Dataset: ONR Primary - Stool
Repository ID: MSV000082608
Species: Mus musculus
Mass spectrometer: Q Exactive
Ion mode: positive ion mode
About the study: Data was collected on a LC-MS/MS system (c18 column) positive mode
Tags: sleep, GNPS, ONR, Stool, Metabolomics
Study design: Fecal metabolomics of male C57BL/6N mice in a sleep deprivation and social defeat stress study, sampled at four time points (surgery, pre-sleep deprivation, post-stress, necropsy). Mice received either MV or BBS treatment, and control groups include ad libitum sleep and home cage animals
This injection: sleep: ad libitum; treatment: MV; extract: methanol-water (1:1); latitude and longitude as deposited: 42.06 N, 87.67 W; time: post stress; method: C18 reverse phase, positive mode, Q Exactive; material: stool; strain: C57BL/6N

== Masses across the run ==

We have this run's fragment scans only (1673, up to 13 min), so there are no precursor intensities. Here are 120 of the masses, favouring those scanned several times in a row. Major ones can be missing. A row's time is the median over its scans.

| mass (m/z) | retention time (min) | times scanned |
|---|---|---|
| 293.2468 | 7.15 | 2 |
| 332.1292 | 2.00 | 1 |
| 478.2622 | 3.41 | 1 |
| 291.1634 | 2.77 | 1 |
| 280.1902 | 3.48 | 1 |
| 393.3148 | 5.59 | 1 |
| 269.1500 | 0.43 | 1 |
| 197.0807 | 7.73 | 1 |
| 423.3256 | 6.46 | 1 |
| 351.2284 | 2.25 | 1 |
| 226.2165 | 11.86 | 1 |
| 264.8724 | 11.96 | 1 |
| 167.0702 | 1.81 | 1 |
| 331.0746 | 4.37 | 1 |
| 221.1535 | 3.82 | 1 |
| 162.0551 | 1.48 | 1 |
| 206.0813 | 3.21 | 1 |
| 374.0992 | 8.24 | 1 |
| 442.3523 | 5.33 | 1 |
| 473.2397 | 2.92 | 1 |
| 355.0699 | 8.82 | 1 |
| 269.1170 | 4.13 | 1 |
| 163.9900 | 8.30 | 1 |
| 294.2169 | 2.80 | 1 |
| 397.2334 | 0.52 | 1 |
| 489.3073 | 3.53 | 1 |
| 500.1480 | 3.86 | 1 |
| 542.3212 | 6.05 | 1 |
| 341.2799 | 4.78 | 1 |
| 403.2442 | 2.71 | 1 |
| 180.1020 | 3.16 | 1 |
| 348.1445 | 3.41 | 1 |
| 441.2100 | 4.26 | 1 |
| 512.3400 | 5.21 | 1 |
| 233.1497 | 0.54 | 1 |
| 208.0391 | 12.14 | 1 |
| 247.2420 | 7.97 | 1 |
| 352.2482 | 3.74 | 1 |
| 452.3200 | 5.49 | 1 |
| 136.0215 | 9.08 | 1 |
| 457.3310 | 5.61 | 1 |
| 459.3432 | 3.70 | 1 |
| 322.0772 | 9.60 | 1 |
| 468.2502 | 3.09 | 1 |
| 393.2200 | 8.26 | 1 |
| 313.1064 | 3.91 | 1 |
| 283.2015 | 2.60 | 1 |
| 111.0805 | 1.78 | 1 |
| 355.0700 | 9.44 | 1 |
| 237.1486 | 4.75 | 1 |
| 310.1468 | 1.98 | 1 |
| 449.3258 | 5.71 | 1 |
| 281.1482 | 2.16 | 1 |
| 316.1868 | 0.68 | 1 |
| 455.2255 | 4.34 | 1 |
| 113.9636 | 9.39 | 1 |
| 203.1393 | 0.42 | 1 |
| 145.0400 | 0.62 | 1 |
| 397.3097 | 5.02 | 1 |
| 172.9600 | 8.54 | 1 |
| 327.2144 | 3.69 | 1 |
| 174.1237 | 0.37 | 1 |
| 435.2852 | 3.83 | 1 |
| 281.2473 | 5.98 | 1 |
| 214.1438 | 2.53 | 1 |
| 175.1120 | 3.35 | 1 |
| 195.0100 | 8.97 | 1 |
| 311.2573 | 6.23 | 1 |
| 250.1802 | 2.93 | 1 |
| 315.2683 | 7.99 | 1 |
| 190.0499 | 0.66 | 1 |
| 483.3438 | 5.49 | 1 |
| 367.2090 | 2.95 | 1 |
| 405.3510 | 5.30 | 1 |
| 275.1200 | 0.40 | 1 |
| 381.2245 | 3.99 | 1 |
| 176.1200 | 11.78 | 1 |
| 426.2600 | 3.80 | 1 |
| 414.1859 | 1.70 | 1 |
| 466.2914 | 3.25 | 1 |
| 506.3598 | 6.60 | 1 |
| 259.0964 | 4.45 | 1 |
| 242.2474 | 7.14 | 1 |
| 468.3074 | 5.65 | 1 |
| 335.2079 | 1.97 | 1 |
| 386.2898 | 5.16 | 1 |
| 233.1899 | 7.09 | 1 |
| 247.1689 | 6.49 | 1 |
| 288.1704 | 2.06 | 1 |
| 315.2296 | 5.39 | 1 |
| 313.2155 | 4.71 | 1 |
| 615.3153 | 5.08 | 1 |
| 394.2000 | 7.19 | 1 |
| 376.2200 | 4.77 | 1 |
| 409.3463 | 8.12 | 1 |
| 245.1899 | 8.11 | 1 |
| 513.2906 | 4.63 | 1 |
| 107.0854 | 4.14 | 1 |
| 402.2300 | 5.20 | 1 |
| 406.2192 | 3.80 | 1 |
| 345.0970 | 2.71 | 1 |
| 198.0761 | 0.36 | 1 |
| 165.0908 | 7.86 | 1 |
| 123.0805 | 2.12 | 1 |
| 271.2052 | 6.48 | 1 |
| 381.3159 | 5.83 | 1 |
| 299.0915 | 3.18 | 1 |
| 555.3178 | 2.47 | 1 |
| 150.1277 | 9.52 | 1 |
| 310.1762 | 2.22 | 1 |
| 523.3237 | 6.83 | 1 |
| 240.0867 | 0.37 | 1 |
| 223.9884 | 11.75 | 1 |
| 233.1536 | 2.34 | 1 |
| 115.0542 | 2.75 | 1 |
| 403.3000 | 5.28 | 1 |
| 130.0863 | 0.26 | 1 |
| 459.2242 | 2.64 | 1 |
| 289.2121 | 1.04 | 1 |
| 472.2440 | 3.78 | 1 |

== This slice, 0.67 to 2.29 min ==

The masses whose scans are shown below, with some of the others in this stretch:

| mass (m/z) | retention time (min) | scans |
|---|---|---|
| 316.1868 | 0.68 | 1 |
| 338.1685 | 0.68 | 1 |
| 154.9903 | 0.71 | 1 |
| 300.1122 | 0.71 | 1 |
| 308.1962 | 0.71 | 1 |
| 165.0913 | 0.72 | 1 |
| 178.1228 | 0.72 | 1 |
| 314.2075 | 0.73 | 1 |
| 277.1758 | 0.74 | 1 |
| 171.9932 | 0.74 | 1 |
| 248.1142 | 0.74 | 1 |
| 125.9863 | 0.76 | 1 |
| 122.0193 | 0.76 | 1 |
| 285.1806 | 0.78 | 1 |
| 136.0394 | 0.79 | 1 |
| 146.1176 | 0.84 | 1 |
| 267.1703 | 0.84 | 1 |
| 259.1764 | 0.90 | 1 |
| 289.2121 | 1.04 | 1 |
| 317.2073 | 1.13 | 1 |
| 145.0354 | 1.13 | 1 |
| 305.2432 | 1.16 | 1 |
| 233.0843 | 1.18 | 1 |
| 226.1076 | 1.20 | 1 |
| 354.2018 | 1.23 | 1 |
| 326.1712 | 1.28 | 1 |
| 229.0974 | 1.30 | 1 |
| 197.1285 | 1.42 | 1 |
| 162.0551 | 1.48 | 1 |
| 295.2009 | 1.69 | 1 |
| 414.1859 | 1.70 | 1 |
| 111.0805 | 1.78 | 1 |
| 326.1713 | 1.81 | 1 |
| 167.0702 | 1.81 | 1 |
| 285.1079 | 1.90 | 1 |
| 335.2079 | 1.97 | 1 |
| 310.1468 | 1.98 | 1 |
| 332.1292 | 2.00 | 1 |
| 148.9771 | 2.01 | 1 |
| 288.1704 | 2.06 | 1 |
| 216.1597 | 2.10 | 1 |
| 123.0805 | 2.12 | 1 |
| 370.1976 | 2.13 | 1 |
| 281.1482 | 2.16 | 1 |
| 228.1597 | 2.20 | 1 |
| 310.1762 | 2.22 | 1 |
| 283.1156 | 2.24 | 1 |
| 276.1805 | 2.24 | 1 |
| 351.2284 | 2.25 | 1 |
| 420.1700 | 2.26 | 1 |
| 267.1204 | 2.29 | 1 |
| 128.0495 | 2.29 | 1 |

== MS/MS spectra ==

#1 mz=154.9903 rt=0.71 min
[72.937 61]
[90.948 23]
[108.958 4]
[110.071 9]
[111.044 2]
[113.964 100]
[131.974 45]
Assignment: Likely inorganic or metal-containing ion. Confidence 0.80.

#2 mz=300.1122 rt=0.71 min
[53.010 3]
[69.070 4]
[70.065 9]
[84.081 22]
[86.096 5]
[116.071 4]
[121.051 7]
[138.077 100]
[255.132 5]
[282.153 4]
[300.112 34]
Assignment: Ion C11H18N5O3S+, likely [M+H]+ of C11H17N5O3S; structure open. Confidence 0.73.
Candidates for C11H17N5O3S [M+H]+, with the chance of each:
- CSCC1OC(n2cnc3c2NCN=C3N)C(O)C1O (in silico) (19%)
- other (81%)

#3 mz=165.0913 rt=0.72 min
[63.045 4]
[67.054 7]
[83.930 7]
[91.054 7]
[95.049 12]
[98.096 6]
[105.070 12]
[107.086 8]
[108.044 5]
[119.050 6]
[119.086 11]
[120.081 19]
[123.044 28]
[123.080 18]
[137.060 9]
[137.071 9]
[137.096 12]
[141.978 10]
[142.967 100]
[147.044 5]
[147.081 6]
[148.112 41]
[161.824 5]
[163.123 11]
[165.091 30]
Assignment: Mass differences fit CO to 137.096, C2H2O to 123.080, C3H6 to 123.044, C2H4O2 to 105.070. Small ions: 137.096 C9H13O+, 123.080 C8H11O+, 123.044 C7H7O2+, 120.081 C8H10N+, 95.049 C6H7O+. Often a marker: 120.081 (phenylalanine immonium); isomers are possible.

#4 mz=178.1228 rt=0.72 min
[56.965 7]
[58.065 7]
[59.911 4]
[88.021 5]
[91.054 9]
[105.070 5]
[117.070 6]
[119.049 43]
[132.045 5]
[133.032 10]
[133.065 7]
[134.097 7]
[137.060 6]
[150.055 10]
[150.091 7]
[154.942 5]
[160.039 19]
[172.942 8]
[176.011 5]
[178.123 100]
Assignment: Mass differences fit C2H4 to 150.091, C2H7N to 133.065, C3H9N to 119.049. Peaks explained: 134.097 C9H12N+, 119.049 C8H7O+, 91.054 C7H7+, 58.065 C3H8N+. Ion C11H16NO+, likely [M+H]+ of C11H15NO; structure open. Confidence 0.86.

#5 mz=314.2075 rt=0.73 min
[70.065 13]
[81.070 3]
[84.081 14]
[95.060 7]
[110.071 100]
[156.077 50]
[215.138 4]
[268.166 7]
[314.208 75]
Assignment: Ion C15H28N3O4+, likely [M+H]+ of C15H27N3O4; structure open. A better scan would help confirm this. Confidence 0.75.

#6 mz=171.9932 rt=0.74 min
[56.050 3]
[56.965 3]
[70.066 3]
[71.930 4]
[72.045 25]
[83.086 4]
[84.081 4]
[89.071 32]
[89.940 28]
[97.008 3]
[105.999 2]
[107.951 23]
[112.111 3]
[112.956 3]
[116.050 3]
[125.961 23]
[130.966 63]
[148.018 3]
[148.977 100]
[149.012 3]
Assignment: Likely inorganic or metal-containing ion. Confidence 0.80.

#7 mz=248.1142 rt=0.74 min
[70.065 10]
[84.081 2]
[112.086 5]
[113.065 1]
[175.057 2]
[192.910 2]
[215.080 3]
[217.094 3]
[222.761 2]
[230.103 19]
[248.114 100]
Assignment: Mass differences fit H2O to 230.103. Ion C11H14N5O2+, likely [M+H]+ of C11H13N5O2; structure open. A better scan would help confirm this. Confidence 0.75.
Candidates for C11H15N5O3 [M+H-H2O]+, with the chance of each:
- Galidesivir, N=c1[nH]cnc2c(C3NC(CO)C(O)C3O)c[nH]c12 (10%)
- other (90%)

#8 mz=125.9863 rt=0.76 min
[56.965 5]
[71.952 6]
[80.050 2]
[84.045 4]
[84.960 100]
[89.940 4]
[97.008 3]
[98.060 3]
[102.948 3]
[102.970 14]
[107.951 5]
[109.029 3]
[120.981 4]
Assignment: Reads as calcium adduct ion (CaC3H4NO2+). Confidence 0.65.

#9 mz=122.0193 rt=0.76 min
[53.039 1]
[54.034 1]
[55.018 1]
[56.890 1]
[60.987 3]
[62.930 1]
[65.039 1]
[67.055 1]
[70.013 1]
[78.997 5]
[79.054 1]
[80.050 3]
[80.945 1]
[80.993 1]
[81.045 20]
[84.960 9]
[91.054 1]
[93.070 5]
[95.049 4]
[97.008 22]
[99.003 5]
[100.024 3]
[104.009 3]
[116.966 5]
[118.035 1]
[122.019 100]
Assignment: Mass differences fit H2O to 104.009.

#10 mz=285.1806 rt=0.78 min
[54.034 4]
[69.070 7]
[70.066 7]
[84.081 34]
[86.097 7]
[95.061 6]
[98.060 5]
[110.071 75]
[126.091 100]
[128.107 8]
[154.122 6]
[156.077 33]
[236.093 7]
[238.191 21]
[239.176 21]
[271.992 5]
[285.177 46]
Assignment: Mass differences fit CH2O2 to 239.176. Assigned ions: 126.091 C7H12NO+, 84.081 C5H10N+. Tentative composition C14H25N2O4+. Confidence 0.70.

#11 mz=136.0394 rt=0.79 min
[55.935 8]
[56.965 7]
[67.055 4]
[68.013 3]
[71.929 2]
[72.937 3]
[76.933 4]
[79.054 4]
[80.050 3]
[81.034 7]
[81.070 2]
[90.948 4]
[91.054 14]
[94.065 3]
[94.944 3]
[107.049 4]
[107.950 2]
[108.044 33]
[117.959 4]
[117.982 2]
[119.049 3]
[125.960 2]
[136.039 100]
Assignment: Mass differences fit CO to 108.044. Tentative composition C7H6NO2+.

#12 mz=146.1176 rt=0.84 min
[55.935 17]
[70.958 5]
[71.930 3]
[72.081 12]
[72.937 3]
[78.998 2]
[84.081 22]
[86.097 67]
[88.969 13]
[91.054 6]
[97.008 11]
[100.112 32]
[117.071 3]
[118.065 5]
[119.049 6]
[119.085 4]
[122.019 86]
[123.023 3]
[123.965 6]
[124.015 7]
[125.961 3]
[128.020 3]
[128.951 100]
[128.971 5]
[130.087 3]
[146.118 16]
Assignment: Mass differences fit CH2O2 to 100.112, C2H4O2 to 86.097. Composition C7H16NO2+; not identified further. Much of the strong signal is not assigned to this ion.

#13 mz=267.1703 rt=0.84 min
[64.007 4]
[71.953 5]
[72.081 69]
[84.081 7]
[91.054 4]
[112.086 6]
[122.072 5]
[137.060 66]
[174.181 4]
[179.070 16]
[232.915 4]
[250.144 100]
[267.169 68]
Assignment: Mass differences fit NH3 to 250.144. Likely COc1cc(CCC(=O)NCCCCN)ccc1O (C14H22N2O3, [M+H]+). Confidence 0.76. Class: Phenols.
Candidates for C14H22N2O3 [M+H]+, with the chance of each:
- COc1cc(CCC(=O)NCCCCN)ccc1O (76%)
- other (24%)

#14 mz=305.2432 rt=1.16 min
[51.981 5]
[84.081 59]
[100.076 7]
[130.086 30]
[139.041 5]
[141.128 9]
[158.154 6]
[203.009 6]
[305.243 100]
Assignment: Fragments: 141.128 C9H17O+, 130.086 C6H12NO2+, 100.076 C5H10NO+, 84.081 C5H10N+. Tentative composition C15H33N2O4+. Confidence 0.61.

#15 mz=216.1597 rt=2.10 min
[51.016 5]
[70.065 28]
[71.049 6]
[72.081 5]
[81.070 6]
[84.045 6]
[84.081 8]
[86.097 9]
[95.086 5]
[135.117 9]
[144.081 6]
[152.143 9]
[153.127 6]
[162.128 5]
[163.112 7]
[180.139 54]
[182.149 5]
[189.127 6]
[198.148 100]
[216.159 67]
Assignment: Fragment formulas: 198.148 C11H20NO2+, 180.139 C11H18NO+. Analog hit: swainsonine | OC1CN2CCCC(O)C2C1O | [M+H]+ | delta +42.0470 | +C3H6. So [M+H]+ of C11H21NO3. The link is tentative.

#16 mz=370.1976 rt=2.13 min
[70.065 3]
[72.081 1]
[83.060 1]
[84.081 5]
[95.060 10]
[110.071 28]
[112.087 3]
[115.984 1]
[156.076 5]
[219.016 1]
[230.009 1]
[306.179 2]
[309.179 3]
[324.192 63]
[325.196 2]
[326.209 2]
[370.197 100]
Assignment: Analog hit: a known compound | O=C(O)C(Cc1cnc[nH]1)NC1CCCC1 | [M+H]+ | delta +146.0579 | +C6H10O4. So [M+H]+ of C17H27N3O6. Treat the relationship as a lead only.

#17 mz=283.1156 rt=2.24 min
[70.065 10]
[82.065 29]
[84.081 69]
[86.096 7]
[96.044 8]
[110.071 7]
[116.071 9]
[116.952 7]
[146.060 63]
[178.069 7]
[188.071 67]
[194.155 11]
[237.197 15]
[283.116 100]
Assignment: Small ions: 116.071 C5H10NO2+, 96.044 C5H6NO+, 84.081 C5H10N+, 82.065 C5H8N+, 70.065 C4H8N+. Often a marker: 84.081 (lysine or pipecolate immonium); isomers are possible.

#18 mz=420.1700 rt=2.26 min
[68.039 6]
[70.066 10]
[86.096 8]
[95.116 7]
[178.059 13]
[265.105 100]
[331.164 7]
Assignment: Small ions: 86.096 C5H12N+, 70.066 C4H8N+.

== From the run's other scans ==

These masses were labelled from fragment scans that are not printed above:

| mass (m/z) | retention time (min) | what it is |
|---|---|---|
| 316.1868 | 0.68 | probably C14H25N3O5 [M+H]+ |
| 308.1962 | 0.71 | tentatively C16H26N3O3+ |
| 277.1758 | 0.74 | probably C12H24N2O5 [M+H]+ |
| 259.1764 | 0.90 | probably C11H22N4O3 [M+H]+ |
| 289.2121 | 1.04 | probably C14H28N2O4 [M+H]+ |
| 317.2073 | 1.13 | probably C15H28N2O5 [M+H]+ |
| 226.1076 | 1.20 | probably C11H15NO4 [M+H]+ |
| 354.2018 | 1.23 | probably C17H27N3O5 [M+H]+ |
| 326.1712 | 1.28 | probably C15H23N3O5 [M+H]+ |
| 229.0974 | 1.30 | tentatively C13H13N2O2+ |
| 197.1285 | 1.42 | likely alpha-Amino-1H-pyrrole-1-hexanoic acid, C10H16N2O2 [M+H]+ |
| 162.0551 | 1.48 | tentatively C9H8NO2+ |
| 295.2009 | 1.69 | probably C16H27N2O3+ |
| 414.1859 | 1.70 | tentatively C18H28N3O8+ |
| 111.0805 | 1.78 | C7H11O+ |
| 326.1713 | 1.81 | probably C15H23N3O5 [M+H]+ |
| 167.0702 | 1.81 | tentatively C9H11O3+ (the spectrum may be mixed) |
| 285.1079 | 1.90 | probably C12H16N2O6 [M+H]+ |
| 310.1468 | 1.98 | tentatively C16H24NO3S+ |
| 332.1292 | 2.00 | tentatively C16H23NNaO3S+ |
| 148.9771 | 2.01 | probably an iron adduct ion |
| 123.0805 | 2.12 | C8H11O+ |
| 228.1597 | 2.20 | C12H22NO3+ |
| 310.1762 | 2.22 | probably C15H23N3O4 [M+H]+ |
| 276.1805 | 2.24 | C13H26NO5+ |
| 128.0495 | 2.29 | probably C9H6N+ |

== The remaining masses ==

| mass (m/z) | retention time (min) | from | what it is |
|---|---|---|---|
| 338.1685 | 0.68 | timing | probably [M+Na]+ of the molecule that gives 316.1868 (C14H25N3O5) |
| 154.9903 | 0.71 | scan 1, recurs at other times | probably an inorganic or metal-containing ion (perhaps background, or a peak's tail) |
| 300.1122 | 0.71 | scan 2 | probably C11H17N5O3S [M+H]+ |
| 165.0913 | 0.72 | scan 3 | unlabelled |
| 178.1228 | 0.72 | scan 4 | probably C11H15NO [M+H]+ |
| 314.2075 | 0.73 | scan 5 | probably C15H27N3O4 [M+H]+ |
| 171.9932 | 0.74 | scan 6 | probably an inorganic or metal-containing ion |
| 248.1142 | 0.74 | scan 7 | probably C11H13N5O2 [M+H]+ |
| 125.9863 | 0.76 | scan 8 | probably a calcium adduct ion |
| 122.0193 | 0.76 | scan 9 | unlabelled |
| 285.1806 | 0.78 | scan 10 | tentatively C14H25N2O4+ |
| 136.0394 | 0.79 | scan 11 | tentatively C7H6NO2+ |
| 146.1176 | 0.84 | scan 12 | probably C7H16NO2+ (the spectrum may be mixed) |
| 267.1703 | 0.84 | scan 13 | likely COc1cc(CCC(=O)NCCCCN)ccc1O, C14H22N2O3 [M+H]+ |
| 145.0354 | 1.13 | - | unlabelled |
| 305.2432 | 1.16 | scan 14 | tentatively C15H33N2O4+ |
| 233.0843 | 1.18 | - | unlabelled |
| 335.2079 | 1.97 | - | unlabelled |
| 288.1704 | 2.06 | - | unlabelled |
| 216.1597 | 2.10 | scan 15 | probably C11H21NO3 [M+H]+ |
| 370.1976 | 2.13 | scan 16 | probably C17H27N3O6 [M+H]+ |
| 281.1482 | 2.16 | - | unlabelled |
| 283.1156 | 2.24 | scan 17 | unlabelled |
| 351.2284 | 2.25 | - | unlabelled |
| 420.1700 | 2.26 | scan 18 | unlabelled |
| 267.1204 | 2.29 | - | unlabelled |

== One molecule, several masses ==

- At 0.68 min, 2 masses probably come from one molecule, C14H25N3O5: 316.1868 [M+H]+ and 338.1685 [M+Na]+.